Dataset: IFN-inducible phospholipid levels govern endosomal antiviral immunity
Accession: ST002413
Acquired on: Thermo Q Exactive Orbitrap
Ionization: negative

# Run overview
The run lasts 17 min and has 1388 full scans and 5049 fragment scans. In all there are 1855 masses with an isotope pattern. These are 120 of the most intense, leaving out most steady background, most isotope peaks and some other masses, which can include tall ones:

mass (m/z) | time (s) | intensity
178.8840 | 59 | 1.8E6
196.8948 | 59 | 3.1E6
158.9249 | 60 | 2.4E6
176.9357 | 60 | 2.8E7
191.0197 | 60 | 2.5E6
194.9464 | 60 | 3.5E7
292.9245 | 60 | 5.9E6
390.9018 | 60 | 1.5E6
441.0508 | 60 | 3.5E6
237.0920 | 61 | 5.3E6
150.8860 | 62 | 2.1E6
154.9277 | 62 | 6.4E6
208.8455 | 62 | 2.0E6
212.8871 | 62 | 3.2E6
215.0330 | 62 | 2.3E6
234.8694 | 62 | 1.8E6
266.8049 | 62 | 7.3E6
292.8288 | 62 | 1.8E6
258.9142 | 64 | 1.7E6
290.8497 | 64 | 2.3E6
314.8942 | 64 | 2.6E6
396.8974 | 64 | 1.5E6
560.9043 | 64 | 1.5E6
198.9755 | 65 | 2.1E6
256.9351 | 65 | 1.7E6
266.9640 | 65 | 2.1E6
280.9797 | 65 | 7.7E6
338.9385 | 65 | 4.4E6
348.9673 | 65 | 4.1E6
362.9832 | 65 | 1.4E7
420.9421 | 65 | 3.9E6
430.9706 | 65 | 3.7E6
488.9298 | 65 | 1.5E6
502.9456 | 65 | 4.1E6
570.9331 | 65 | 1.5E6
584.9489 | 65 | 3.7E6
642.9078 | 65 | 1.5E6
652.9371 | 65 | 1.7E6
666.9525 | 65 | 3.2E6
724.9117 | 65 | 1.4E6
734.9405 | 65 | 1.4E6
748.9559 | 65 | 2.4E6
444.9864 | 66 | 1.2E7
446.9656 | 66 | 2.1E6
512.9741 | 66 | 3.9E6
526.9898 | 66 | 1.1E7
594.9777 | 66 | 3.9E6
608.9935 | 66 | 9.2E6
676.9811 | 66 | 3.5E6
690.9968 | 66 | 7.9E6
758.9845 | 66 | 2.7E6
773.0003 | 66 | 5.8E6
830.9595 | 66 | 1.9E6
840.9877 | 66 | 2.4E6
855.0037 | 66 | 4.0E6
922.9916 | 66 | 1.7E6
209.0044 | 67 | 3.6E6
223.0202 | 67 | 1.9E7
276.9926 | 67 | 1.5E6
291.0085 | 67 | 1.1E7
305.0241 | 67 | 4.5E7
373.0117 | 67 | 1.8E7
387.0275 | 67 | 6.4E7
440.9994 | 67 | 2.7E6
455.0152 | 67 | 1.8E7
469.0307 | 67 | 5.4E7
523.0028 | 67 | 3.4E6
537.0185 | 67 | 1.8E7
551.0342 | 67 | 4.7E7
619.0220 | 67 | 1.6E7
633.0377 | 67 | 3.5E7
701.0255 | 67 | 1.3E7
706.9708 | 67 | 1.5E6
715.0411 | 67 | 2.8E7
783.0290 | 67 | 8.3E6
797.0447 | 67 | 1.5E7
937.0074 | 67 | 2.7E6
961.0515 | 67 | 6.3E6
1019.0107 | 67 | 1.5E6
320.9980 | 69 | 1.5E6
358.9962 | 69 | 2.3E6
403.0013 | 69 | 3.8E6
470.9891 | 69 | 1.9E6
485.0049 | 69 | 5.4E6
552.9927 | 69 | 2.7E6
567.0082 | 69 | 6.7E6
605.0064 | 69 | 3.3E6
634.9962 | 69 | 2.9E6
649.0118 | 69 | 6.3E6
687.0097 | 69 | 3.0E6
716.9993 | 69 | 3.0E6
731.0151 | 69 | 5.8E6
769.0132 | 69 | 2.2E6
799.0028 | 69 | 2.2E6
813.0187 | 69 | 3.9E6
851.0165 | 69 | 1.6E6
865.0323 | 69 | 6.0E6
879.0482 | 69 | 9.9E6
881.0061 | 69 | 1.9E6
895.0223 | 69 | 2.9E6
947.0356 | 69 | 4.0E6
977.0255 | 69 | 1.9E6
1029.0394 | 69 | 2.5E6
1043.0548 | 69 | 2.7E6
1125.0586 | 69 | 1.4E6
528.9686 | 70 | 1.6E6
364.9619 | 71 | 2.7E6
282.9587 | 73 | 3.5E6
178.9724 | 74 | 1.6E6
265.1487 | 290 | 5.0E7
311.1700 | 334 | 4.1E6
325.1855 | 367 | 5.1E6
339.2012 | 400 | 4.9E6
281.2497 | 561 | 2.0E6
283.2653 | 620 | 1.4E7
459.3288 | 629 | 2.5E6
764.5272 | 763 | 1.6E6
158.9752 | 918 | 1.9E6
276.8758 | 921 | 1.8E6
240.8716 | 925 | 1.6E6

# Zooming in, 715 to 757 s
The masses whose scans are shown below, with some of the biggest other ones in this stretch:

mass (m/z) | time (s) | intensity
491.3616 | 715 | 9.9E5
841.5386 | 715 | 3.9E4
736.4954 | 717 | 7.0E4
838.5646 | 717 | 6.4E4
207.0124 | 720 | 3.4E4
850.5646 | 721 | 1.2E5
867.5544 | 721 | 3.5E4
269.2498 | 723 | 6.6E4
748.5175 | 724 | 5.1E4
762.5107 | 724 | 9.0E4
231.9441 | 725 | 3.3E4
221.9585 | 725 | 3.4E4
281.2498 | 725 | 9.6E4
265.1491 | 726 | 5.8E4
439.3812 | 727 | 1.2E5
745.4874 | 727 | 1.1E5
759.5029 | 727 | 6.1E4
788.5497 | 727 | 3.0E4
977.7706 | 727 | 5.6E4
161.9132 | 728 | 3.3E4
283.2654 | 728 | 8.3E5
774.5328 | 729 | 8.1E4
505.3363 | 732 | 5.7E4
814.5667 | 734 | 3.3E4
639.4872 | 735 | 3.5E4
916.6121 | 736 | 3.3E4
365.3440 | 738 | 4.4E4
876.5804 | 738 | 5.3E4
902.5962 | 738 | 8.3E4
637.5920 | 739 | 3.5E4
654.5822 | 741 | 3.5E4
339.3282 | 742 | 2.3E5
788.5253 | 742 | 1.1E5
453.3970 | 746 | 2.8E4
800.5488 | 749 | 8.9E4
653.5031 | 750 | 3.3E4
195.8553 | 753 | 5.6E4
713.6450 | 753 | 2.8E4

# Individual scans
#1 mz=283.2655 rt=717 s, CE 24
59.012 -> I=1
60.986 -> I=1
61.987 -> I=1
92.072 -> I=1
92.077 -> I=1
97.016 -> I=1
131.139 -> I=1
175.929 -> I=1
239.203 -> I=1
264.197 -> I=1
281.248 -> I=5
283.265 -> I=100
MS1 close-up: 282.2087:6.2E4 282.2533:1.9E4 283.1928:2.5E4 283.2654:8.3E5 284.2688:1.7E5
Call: Ion formula C18H35O2-; adduct and structure open. Possibly formed in the source.

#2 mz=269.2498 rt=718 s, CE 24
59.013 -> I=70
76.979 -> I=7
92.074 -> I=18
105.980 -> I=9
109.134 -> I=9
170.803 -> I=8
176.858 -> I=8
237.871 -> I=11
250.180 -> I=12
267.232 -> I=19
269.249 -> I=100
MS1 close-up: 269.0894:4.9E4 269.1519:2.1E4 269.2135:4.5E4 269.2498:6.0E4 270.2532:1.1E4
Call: Ion C17H33O2-, likely [M-H]- of C17H34O2; structure open. The spectrum may be mixed.

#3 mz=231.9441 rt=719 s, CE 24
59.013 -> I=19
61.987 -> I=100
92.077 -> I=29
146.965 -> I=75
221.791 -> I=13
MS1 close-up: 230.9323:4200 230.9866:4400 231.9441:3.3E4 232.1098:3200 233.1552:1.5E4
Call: Likely inorganic or metal-containing ion.

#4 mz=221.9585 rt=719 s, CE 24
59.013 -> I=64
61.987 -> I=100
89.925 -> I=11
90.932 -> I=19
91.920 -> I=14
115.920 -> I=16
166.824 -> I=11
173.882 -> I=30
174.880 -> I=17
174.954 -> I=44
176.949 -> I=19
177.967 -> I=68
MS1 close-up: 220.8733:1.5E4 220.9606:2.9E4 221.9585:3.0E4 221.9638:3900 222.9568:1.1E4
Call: Likely inorganic or metal-containing ion.

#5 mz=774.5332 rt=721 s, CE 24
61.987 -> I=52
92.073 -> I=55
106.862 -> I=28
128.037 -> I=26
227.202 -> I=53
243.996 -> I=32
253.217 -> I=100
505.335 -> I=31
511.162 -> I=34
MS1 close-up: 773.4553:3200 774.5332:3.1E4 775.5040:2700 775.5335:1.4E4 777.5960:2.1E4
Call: Best ion formula, uncertain: C41H77NO10P-.

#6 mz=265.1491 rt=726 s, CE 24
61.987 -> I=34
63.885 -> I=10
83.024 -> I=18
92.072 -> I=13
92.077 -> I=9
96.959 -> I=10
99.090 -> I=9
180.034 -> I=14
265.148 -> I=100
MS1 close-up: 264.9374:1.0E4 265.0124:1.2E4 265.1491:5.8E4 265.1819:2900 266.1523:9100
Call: Best ion formula, uncertain: C12H25O4S-.

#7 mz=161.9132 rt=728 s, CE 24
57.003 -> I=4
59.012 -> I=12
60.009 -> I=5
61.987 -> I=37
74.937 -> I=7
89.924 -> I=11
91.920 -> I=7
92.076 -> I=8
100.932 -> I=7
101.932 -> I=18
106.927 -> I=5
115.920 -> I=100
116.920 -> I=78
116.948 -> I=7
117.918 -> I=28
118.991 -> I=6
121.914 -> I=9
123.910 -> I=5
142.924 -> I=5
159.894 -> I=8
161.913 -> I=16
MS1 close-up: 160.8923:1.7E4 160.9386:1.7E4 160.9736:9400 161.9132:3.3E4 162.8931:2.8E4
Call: Likely inorganic or metal-containing ion. The spectrum may be mixed.

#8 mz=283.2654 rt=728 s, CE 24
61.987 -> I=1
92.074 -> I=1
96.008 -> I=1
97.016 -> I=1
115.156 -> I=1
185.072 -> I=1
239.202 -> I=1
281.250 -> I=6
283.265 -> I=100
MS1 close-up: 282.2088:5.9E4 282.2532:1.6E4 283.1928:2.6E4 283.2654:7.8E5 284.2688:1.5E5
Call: Ion formula C18H35O2-; adduct and structure open. Possibly formed in the source.

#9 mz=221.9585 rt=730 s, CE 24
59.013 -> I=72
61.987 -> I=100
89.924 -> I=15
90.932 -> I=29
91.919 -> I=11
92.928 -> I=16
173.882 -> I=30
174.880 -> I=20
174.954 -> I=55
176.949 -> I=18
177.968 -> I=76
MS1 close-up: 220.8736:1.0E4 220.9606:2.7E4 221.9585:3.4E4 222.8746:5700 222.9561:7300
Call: Likely inorganic or metal-containing ion.

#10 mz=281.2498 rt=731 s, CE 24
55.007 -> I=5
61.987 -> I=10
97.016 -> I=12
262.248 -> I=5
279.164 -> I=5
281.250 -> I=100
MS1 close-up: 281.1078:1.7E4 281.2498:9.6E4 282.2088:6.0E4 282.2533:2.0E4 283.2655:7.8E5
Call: Best ion formula, uncertain: C18H33O2-.

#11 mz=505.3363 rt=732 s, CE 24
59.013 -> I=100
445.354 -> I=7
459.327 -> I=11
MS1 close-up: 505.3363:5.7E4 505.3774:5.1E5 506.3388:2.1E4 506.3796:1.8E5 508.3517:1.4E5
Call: Ion formula C33H45O4-; adduct and structure open. Possibly formed in the source. The spectrum may be mixed.

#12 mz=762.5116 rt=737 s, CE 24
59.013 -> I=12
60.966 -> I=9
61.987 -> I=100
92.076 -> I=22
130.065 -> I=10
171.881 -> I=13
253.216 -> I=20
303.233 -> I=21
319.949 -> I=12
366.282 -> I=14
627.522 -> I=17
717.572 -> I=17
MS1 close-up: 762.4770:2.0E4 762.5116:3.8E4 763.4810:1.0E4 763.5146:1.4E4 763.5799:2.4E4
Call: Ion formula C43H73NO8P-; adduct and structure open. A better scan would help confirm this.

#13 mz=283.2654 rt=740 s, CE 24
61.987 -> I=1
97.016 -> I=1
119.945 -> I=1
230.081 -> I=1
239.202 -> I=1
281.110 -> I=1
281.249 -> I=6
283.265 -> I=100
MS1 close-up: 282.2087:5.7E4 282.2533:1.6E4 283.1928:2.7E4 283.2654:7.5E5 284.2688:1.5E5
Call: Ion formula C18H35O2-; adduct and structure open.

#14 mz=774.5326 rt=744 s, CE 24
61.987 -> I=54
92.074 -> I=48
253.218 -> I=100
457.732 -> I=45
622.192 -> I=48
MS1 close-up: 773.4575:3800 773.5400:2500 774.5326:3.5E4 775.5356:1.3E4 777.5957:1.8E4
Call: Best ion formula, uncertain: C41H77NO10P-. Much of the strong signal is not assigned to this ion.

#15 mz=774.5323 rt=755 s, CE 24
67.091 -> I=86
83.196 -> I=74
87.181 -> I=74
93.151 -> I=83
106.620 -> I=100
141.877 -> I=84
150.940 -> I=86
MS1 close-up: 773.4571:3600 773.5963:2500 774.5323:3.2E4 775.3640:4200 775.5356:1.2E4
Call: Ion formula C41H77NO10P-; adduct and structure open. A better scan would help confirm this. Much of the strong signal is not assigned to this ion.

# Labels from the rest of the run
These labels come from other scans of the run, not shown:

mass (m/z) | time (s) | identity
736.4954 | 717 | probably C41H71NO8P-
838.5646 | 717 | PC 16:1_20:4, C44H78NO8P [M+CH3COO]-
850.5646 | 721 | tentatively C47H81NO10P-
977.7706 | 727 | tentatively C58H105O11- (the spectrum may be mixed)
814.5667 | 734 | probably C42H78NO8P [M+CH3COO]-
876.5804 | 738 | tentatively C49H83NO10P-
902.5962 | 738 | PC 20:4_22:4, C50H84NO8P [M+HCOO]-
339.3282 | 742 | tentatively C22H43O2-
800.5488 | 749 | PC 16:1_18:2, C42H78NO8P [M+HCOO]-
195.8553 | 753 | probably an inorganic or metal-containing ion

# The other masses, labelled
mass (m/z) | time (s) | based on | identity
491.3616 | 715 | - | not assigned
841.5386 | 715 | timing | probably [M+NO3]- of the molecule that gives 838.5646 (PC 16:1_20:4)
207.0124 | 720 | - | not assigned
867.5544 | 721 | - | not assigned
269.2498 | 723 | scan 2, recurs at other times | probably C17H34O2 [M-H]- (the spectrum may be mixed) (perhaps background, or a peak's tail)
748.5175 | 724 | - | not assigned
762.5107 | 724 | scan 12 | probably C43H73NO8P-
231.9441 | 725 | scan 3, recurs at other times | probably an inorganic or metal-containing ion (perhaps background, or a peak's tail)
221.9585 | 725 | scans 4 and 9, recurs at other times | probably an inorganic or metal-containing ion (perhaps background, or a peak's tail)
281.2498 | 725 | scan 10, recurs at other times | tentatively C18H33O2- (perhaps background, or a peak's tail)
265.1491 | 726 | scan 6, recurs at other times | tentatively C12H25O4S- (perhaps background, or a peak's tail)
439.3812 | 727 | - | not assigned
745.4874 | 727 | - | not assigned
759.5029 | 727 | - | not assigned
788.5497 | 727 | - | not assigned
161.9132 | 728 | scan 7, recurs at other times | probably an inorganic or metal-containing ion (perhaps background, or a peak's tail)
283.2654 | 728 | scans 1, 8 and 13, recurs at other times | probably C18H35O2- (perhaps background, or a peak's tail)
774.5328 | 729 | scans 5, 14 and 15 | tentatively C41H77NO10P-
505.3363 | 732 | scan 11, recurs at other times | probably C33H45O4- (the spectrum may be mixed) (perhaps background, or a peak's tail)
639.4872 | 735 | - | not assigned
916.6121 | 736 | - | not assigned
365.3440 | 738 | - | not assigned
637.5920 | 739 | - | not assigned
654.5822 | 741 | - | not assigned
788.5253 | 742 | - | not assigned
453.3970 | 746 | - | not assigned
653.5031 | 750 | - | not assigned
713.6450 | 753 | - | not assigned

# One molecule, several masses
- At 717 s, 2 masses probably come from one molecule, PC 16:1_20:4 (C44H78NO8P): 838.5646 [M+CH3COO]- and 841.5386 [M+NO3]-.